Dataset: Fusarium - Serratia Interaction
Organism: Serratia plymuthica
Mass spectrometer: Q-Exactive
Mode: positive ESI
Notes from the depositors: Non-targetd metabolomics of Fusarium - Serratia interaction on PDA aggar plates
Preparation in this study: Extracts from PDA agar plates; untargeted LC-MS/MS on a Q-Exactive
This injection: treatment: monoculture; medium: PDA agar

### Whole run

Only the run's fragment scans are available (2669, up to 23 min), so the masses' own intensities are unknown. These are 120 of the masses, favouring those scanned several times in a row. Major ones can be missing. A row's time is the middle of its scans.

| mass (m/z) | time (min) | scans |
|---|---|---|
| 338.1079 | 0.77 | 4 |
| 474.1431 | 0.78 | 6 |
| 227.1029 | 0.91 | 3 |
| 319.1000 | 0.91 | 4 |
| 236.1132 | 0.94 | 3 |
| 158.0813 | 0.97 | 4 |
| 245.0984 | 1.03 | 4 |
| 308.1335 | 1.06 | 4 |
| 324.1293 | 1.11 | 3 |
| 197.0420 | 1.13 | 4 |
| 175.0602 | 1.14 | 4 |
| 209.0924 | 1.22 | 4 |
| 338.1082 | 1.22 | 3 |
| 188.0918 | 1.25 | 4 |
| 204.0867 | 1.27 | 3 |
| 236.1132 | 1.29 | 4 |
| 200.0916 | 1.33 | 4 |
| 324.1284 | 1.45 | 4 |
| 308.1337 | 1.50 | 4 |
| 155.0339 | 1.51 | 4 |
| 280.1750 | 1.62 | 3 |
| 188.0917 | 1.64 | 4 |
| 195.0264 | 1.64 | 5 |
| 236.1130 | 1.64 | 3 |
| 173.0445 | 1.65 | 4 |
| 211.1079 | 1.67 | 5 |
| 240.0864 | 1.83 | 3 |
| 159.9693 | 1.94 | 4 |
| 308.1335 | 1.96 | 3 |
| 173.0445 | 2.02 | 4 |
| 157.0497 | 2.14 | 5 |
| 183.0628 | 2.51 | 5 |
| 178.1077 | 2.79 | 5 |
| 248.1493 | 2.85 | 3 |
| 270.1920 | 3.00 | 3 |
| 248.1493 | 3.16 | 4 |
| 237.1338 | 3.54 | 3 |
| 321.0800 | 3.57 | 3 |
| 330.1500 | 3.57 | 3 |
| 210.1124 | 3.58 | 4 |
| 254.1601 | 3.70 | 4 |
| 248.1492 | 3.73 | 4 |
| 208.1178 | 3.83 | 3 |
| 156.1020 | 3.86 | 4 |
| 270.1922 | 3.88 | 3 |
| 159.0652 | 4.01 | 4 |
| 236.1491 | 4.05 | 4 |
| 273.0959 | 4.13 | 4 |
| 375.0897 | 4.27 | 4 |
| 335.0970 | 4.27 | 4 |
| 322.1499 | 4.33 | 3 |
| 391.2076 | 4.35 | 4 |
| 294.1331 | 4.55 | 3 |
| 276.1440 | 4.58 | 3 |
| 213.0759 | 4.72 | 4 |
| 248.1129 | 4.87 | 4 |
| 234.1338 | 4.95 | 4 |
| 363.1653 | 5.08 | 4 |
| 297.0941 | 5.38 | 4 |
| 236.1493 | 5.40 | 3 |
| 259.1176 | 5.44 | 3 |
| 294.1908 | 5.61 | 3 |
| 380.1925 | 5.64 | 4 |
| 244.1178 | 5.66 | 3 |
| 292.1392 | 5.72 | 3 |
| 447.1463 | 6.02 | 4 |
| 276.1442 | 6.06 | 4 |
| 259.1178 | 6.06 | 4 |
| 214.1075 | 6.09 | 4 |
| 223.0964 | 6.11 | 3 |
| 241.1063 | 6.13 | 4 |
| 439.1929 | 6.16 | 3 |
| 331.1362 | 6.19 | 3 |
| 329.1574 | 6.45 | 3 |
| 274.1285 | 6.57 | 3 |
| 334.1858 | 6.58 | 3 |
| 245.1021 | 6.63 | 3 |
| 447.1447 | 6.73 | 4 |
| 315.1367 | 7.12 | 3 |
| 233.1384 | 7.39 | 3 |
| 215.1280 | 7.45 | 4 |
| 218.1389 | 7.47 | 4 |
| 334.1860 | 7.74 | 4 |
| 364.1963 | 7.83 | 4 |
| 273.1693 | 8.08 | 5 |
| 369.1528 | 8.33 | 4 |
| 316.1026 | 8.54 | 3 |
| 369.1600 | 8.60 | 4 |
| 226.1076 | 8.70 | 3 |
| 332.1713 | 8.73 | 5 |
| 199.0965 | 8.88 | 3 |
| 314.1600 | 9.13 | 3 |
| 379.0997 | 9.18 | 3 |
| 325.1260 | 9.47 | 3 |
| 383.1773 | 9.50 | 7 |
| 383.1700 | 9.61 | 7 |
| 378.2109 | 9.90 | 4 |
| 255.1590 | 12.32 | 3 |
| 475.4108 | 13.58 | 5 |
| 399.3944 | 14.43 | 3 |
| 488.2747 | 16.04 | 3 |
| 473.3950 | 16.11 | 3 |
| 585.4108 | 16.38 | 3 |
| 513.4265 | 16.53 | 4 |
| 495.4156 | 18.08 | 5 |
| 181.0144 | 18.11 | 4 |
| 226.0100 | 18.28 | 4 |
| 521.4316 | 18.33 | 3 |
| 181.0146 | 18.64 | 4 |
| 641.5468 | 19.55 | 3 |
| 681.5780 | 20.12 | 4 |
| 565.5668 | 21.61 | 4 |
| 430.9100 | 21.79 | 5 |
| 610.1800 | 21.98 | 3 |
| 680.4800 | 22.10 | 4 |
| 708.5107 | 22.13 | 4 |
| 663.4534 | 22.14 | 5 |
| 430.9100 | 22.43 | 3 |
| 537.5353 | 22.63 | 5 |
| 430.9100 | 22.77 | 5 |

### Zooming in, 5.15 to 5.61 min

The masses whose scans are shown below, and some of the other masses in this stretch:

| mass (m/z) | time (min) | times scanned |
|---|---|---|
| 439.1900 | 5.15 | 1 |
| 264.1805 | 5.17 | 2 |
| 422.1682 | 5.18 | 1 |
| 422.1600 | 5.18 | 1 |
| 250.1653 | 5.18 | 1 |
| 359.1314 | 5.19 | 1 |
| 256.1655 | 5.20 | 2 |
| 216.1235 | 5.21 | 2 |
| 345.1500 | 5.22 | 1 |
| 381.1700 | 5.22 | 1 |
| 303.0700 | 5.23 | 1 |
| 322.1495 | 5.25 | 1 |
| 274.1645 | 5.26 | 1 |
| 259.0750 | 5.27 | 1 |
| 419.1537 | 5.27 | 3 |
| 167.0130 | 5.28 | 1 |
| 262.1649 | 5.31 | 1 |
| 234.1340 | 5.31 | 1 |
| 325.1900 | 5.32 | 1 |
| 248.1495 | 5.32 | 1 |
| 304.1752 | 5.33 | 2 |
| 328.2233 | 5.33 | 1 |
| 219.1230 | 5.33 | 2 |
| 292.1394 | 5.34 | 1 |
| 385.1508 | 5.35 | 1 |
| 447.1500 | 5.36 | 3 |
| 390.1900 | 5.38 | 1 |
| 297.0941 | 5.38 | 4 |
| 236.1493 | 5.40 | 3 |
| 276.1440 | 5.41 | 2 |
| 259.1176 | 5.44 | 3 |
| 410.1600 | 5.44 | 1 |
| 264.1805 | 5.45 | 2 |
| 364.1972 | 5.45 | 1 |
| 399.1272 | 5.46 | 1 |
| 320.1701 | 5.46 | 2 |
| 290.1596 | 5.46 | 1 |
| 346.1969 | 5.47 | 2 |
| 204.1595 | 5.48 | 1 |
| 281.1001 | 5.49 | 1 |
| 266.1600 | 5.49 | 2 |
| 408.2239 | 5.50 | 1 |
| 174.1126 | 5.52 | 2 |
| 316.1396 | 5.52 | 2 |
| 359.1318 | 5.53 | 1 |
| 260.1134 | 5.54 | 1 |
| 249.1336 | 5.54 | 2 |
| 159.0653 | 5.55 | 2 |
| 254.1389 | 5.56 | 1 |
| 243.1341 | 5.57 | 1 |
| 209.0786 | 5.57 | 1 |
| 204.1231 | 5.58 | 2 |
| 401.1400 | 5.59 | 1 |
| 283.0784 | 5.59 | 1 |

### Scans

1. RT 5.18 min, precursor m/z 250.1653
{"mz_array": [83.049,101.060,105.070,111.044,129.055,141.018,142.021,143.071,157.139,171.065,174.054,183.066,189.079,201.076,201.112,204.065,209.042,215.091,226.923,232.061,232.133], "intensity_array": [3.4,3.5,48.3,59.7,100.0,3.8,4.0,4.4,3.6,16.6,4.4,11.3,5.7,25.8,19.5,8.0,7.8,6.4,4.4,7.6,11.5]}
Likely formula C11H20O5 ([M+NH4]+, ion C11H24NO5+). (p = 0.78).
Assigned peaks: m/z 105.070 C8H9+ | m/z 111.044 C6H7O2+ | m/z 129.055 C6H9O3+ | m/z 201.112 C10H17O4+

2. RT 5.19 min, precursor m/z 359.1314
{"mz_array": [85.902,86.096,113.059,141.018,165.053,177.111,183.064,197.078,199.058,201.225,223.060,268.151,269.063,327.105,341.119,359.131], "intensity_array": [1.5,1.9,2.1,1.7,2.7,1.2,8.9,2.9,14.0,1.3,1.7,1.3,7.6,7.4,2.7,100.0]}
Precursor loses CH4O to 327.105, C6H10O5 to 197.078. By mass alone: 86.096 C5H12N+.

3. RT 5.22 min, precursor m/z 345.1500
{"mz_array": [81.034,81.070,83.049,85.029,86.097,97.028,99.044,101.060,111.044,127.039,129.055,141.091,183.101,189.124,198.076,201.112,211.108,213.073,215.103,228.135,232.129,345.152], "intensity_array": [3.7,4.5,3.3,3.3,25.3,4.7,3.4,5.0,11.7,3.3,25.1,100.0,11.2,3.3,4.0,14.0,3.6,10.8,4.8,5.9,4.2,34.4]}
By mass alone: 141.091 C8H13O2+, 129.055 C6H9O3+, 111.044 C6H7O2+, 101.060 C5H9O2+, 86.097 C5H12N+.

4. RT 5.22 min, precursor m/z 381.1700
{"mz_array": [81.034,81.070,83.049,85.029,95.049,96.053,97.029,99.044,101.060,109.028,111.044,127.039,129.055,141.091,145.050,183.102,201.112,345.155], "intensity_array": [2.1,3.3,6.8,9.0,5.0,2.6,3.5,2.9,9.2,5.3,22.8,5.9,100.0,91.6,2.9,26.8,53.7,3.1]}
Candidate ion formulas, none certain: C23H25O5+, score 0.88. If C23H25O5+: assigned product ions: 201.112 C10H17O4+, 183.102 C10H15O3+, 141.091 C8H13O2+, 129.055 C6H9O3+, 127.039 C6H7O3+, 111.044 C6H7O2+, 109.028 C6H5O2+, 101.060 C5H9O2+, 95.049 C6H7O+, 85.029 C4H5O2+, 83.049 C5H7O+.

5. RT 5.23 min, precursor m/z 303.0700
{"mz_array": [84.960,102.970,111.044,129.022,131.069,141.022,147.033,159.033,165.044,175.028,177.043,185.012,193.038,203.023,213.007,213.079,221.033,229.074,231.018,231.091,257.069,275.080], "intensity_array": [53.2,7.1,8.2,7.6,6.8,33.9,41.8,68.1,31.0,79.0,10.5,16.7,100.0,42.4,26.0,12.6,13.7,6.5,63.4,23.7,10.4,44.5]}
By mass alone: 111.044 C6H7O2+.

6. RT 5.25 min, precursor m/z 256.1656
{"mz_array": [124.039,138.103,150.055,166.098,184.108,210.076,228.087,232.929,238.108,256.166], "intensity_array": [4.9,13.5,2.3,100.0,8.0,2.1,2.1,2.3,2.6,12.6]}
Ion formula probably C12H22N3O3+. (p = 0.51).
Assigned peaks: m/z 124.039 C6H6NO2+ | m/z 138.103 C7H12N3+ | m/z 166.098 C8H12N3O+ (loss of C4H10O2) | m/z 184.108 C8H14N3O2+ (loss of C4H8O) | m/z 256.166 C12H22N3O3+ (precursor)

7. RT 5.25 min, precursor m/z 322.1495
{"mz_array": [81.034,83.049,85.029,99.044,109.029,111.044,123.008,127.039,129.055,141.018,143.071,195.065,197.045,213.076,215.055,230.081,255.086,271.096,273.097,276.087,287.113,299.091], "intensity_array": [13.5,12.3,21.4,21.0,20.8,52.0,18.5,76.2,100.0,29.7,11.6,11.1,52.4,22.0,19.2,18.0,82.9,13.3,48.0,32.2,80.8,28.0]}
Ion formula probably C13H24NO8+. (p = 0.58).
Assigned peaks: m/z 81.034 C5H5O+ | m/z 83.049 C5H7O+ | m/z 85.029 C4H5O2+ | m/z 99.044 C5H7O2+ | m/z 109.029 C6H5O2+ | m/z 111.044 C6H7O2+ | m/z 127.039 C6H7O3+ | m/z 129.055 C6H9O3+ | m/z 141.018 C6H5O4+ | m/z 143.071 C7H11O3+ | m/z 195.065 C10H11O4+ | m/z 213.076 C10H13O5+ | m/z 255.086 C12H15O6+ | m/z 273.097 C12H17O7+ | m/z 287.113 C13H19O7+ (loss of H2O + NH3)
Possible structures for C13H20O8 [M+NH4]+ (probability): 0.20 COC1OC(C)C(OC(C)=O)C(OC(C)=O)C1OC(C)=O | 0.07 COC1C(OC(C)=O)C(C)OC(OC(C)=O)C1OC(C)=O | 0.04 (3,4-diacetyloxy-6-methoxyoxan-2-yl)methyl acetate, COC1CC(OC(C)=O)C(OC(C)=O)C(COC(C)=O)O1 | 0.04 C=CCOC1OC(COC(C)=O)C(O)C(O)C1OC(C)=O | 0.04 C=CCOC1OC(C(CO)OC(C)=O)C(O)C1OC(C)=O | 0.61 not listed

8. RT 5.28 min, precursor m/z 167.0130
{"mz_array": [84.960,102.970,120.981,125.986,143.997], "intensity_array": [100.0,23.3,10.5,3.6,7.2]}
Likely inorganic or metal-containing ion. (p = 0.80)

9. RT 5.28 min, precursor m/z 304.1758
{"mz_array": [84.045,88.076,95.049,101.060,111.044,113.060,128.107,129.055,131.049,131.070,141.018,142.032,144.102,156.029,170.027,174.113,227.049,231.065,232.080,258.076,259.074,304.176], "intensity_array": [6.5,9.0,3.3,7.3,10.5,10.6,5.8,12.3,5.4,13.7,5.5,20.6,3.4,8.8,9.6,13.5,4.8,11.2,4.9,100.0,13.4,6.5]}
By mass alone: 174.113 C8H16NO3+, 129.055 C6H9O3+, 128.107 C7H14NO+, 113.060 C6H9O2+, 111.044 C6H7O2+, 88.076 C4H10NO+, 84.045 C4H6NO+.

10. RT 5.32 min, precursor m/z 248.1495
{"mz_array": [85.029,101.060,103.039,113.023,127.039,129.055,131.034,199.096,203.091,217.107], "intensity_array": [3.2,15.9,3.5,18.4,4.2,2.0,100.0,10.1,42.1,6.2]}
Likely formula C11H18O5 ([M+NH4]+, ion C11H22NO5+). (p = 0.87).
Assigned peaks: m/z 101.060 C5H9O2+ | m/z 113.023 C5H5O3+ | m/z 127.039 C6H7O3+ | m/z 131.034 C5H7O4+ | m/z 199.096 C10H15O4+ | m/z 203.091 C9H15O5+ (loss of C2H7N) | m/z 217.107 C10H17O5+ (loss of CH5N)

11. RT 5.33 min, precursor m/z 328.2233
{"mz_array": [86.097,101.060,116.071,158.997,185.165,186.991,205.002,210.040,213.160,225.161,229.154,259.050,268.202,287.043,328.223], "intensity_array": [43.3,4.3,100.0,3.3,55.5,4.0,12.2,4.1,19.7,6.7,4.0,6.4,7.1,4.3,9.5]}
Likely formula C16H29N3O4 ([M+H]+, ion C16H30N3O4+). (p = 0.97).
Assigned peaks: m/z 86.097 C5H12N+ | m/z 101.060 C5H9O2+ | m/z 116.071 C5H10NO2+ | m/z 185.165 C10H21N2O+ | m/z 213.160 C11H21N2O2+ | m/z 225.161 C12H21N2O2+ | m/z 229.154 C11H21N2O3+ (loss of C5H9NO) | m/z 268.202 C14H26N3O2+ (loss of C2H4O2) | m/z 328.223 C16H30N3O4+ (precursor)
Possible structures for C16H29N3O4 [M+H]+ (probability): 0.29 Val-Leu-Pro, CC(C)CC(NC(=O)C(N)C(C)C)C(=O)N1CCCC1C(=O)O | 0.14 Val-Ile-Pro, CCC(C)C(NC(=O)C(N)C(C)C)C(=O)N1CCCC1C(=O)O | 0.06 Ile-Val-Pro, CCC(C)C(N)C(=O)NC(C(=O)N1CCCC1C(=O)O)C(C)C | 0.05 Leu-Val-Pro, CC(C)CC(N)C(=O)NC(C(=O)N1CCCC1C(=O)O)C(C)C | 0.46 not listed

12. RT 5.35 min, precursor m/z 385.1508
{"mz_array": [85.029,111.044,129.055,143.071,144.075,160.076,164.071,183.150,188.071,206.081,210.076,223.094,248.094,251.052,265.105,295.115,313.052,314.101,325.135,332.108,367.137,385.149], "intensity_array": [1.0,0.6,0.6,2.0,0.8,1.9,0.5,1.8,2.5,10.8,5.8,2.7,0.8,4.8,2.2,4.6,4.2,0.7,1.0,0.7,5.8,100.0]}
By mass alone: 143.071 C7H11O3+, 129.055 C6H9O3+, 85.029 C4H5O2+.

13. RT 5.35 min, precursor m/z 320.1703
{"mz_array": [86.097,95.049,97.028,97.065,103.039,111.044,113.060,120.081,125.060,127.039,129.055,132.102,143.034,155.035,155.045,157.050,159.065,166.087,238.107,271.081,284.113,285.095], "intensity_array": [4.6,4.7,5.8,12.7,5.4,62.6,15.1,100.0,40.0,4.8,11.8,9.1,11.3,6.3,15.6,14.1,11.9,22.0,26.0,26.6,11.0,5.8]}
Ion formula probably C14H26NO7+. (p = 0.77).
Assigned peaks: m/z 86.097 C5H12N+ | m/z 95.049 C6H7O+ | m/z 97.028 C5H5O2+ | m/z 97.065 C6H9O+ | m/z 103.039 C4H7O3+ | m/z 111.044 C6H7O2+ | m/z 113.060 C6H9O2+ | m/z 120.081 C8H10N+ | m/z 125.060 C7H9O2+ | m/z 127.039 C6H7O3+ | m/z 129.055 C6H9O3+ | m/z 132.102 C6H14NO2+ | m/z 143.034 C6H7O4+ | m/z 155.035 C7H7O4+ | m/z 157.050 C7H9O4+ | m/z 159.065 C7H11O4+ | m/z 166.087 C9H12NO2+ | m/z 238.107 C12H16NO4+

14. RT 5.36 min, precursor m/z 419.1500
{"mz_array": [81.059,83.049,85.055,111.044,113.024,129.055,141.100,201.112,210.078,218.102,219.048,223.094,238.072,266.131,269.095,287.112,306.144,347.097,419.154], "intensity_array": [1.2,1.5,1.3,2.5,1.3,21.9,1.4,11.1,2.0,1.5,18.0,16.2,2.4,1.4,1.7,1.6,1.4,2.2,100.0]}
By mass alone: 129.055 C6H9O3+, 113.024 C5H5O3+, 111.044 C6H7O2+, 83.049 C5H7O+.

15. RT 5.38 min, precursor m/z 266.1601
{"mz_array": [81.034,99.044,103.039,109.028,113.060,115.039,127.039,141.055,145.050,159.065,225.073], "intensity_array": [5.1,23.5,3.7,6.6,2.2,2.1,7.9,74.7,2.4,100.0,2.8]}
Likely formula C11H20O6 ([M+NH4]+, ion C11H24NO6+). Some main peaks are unassigned, so the spectrum may be mixed.

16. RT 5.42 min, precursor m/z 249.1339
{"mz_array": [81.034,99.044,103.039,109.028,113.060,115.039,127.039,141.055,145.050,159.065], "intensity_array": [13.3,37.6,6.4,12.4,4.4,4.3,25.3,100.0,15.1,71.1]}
Appears at about the same time as scan 15, and together they fit one molecule, C11H20O6, as [M+NH4]+ there and [M+H]+ here. That would make the ion C11H21O6+.
Assigned peaks: m/z 81.034 C5H5O+ | m/z 99.044 C5H7O2+ | m/z 103.039 C4H7O3+ | m/z 109.028 C6H5O2+ | m/z 113.060 C6H9O2+ | m/z 115.039 C5H7O3+ | m/z 127.039 C6H7O3+ | m/z 145.050 C6H9O4+ | m/z 159.065 C7H11O4+ (loss of C4H10O2)

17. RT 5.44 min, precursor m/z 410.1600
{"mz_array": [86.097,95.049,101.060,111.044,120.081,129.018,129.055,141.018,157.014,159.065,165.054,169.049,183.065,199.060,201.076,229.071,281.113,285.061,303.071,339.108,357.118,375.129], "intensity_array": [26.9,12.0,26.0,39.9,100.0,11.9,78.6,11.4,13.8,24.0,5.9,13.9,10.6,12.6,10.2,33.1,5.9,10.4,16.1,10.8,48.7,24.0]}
By mass alone: 157.014 C6H5O5+, 129.055 C6H9O3+, 120.081 C8H10N+, 111.044 C6H7O2+, 101.060 C5H9O2+, 95.049 C6H7O+, 86.097 C5H12N+.

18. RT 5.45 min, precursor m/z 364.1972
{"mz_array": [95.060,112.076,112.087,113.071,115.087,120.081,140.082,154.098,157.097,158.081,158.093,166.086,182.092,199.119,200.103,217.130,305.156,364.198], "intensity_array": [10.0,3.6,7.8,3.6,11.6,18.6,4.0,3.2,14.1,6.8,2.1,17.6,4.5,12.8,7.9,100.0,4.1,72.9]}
Tentatively CC(=O)NC(CCCN=C(N)N)C(=O)NC(Cc1ccccc1)C(=O)O or a related isomer (C17H25N5O4, [M+H]+). (p = 0.52). Class: Polypeptides.
Assigned peaks: m/z 95.060 C5H7N2+ | m/z 112.087 C5H10N3+ | m/z 115.087 C5H11N2O+ | m/z 120.081 C8H10N+ | m/z 140.082 C6H10N3O+ | m/z 157.097 C7H13N2O2+ | m/z 158.081 C7H12NO3+ | m/z 166.086 C9H12NO2+ | m/z 182.092 C8H12N3O2+ | m/z 199.119 C8H15N4O2+ | m/z 200.103 C8H14N3O3+ | m/z 217.130 C8H17N4O3+ | m/z 364.198 C17H26N5O4+ (precursor)
Possible structures for C17H25N5O4 [M+H]+ (probability): 0.41 CC(=O)NC(CCCN=C(N)N)C(=O)NC(Cc1ccccc1)C(=O)O | 0.59 not listed

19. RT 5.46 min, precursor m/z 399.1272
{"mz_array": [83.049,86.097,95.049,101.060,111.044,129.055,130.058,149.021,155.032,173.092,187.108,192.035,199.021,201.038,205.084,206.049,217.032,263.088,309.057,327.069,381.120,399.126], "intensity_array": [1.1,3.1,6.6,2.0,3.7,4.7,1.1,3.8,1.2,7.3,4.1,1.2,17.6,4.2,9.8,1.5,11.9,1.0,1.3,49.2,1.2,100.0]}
Likely formula C16H24O10 ([M+Na]+, ion C16H24NaO10+). (p = 0.75).
Assigned peaks: m/z 95.049 C6H7O+ | m/z 101.060 C5H9O2+ | m/z 111.044 C6H7O2+ | m/z 129.055 C6H9O3+ | m/z 149.021 C6H6NaO3+ | m/z 199.021 C6H8NaO6+ | m/z 201.038 C6H10NaO6+ | m/z 205.084 C10H14NaO3+ | m/z 217.032 C6H10NaO7+ | m/z 327.069 C12H16NaO9+ (loss of C4H8O) | m/z 399.126 C16H24NaO10+ (precursor)

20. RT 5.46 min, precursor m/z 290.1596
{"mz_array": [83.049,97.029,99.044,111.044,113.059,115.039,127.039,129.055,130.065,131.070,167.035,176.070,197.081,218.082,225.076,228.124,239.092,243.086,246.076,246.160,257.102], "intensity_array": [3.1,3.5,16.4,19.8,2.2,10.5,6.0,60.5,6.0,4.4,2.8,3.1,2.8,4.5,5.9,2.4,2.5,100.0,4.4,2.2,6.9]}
Ion formula probably C13H24NO6+. (p = 0.81).
Assigned peaks: m/z 99.044 C5H7O2+ | m/z 111.044 C6H7O2+ | m/z 115.039 C5H7O3+ | m/z 127.039 C6H7O3+ | m/z 129.055 C6H9O3+ | m/z 130.065 C9H8N+ | m/z 131.070 C6H11O3+

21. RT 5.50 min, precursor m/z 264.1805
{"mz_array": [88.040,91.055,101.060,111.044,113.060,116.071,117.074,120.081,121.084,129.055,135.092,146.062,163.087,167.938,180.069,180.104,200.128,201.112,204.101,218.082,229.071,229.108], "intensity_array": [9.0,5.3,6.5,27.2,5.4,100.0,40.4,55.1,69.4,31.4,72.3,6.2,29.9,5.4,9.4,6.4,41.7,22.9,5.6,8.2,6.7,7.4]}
Ion formula probably C12H26NO5+. (p = 0.88).
Assigned peaks: m/z 91.055 C7H7+ | m/z 101.060 C5H9O2+ | m/z 111.044 C6H7O2+ | m/z 113.060 C6H9O2+ | m/z 129.055 C6H9O3+ | m/z 200.128 C10H18NO3+ | m/z 201.112 C10H17O4+

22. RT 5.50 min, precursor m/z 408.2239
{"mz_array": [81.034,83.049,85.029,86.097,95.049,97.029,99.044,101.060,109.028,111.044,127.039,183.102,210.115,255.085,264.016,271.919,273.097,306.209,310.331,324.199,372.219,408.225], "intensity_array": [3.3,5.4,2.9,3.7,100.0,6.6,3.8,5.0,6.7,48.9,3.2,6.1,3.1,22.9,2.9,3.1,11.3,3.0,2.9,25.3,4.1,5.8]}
By mass alone: 111.044 C6H7O2+, 97.029 C5H5O2+, 95.049 C6H7O+, 83.049 C5H7O+. Candidate ion formulas, none certain: C19H38NO4S2+, score 0.16.

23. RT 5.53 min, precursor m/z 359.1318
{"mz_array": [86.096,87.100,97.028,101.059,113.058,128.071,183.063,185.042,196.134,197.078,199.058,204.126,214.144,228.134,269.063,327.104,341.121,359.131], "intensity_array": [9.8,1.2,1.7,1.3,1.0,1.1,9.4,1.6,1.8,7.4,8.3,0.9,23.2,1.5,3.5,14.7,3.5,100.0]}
Precursor loses H2O to 341.121, C6H10O5 to 197.078. By mass alone: 97.028 C5H5O2+, 86.096 C5H12N+.

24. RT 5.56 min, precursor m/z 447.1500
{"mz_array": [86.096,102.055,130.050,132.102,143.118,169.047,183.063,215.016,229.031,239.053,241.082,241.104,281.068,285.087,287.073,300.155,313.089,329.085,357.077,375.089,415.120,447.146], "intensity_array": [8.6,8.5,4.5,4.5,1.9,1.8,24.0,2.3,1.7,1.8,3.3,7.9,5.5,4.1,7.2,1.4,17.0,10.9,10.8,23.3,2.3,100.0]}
By mass alone: 143.118 C7H15N2O+, 130.050 C5H8NO3+, 102.055 C4H8NO2+, 86.096 C5H12N+.

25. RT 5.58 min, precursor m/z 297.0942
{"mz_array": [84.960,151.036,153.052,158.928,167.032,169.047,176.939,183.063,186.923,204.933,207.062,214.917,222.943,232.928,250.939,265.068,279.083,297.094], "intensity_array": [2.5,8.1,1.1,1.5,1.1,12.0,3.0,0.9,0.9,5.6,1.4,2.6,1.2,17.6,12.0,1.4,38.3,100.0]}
Likely formula C12H18O7 ([M+Na]+, ion C12H18NaO7+). (p = 0.79).
Assigned peaks: m/z 151.036 C6H8NaO3+ | m/z 169.047 C6H10NaO4+ | m/z 279.083 C12H16NaO6+ (loss of H2O) | m/z 297.094 C12H18NaO7+ (precursor)

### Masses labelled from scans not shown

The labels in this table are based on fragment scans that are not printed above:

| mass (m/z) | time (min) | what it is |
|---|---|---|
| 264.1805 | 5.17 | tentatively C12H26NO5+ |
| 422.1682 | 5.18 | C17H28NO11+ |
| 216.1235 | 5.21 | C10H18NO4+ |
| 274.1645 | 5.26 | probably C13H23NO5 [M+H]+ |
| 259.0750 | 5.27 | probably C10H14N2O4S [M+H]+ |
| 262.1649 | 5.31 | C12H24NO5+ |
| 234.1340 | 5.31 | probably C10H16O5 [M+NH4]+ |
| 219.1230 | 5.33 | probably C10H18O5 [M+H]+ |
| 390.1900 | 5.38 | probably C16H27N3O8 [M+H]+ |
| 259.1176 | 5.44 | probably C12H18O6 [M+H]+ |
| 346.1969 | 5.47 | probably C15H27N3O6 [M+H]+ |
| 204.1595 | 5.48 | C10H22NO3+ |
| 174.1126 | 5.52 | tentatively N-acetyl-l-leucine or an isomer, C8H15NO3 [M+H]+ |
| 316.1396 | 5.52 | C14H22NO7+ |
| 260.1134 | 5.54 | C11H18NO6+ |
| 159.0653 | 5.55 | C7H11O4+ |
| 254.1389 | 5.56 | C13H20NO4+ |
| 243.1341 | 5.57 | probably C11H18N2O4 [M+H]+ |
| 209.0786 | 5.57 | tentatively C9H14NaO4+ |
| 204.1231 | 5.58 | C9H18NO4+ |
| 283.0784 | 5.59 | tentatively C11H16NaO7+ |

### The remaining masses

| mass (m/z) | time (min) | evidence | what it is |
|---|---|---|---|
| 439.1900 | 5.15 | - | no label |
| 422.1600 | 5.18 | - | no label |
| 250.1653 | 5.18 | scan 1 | probably C11H20O5 [M+NH4]+ |
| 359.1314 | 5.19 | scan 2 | no label |
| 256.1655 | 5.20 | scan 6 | tentatively C12H22N3O3+ |
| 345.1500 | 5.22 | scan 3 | no label |
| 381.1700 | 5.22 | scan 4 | no label |
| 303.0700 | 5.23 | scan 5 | no label |
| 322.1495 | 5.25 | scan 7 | tentatively C13H24NO8+ |
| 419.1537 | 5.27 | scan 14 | no label |
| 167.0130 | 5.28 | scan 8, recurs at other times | probably an inorganic or metal-containing ion (perhaps background, or a peak's tail) |
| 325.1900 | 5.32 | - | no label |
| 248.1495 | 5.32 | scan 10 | probably C11H18O5 [M+NH4]+ |
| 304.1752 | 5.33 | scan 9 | no label |
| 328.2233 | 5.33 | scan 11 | probably C16H29N3O4 [M+H]+ |
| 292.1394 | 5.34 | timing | probably [M+NH4]+ of the molecule that gives 297.0941 (C12H18O7) |
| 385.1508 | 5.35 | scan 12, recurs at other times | no label (perhaps background, or a peak's tail) |
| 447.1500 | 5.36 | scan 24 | no label |
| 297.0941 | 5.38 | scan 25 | probably C12H18O7 [M+Na]+ |
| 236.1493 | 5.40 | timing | probably [M+NH4]+ of the molecule that gives 219.1230 (C10H18O5) |
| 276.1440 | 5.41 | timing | probably [M+NH4]+ of the molecule that gives 259.1176 (C12H18O6) |
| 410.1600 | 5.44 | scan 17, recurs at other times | no label (perhaps background, or a peak's tail) |
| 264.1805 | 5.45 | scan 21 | tentatively C12H26NO5+ |
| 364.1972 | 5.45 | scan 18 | tentatively CC(=O)NC(CCCN=C(N)N)C(=O)NC(Cc1ccccc1)C(=O)O or an isomer, C17H25N5O4 [M+H]+ |
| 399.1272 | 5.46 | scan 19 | probably C16H24O10 [M+Na]+ |
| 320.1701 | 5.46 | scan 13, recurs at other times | tentatively C14H26NO7+ (perhaps background, or a peak's tail) |
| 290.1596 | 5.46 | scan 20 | tentatively C13H24NO6+ |
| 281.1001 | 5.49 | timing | probably [M+Na]+ of the molecule that gives 259.1176 (C12H18O6) |
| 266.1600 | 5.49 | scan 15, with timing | probably [M+NH4]+ of the molecule that gives 249.1336 (C11H20O6) |
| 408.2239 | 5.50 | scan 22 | no label |
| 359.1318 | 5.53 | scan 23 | no label |
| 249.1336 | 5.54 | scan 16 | probably C11H20O6 [M+H]+ |
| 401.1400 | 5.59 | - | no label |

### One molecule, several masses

- At 5.33 min, 2 masses probably come from one molecule, C10H18O5: 219.1230 [M+H]+ and 236.1493 [M+NH4]+.
- At 5.38 min, 2 masses probably come from one molecule, C12H18O7: 297.0941 [M+Na]+ and 292.1394 [M+NH4]+.
- At 5.44 min, 3 masses probably come from one molecule, C12H18O6: 259.1176 [M+H]+, 281.1001 [M+Na]+ and 276.1440 [M+NH4]+.
- At 5.54 min, 2 masses probably come from one molecule, C11H20O6: 249.1336 [M+H]+ and 266.1600 [M+NH4]+.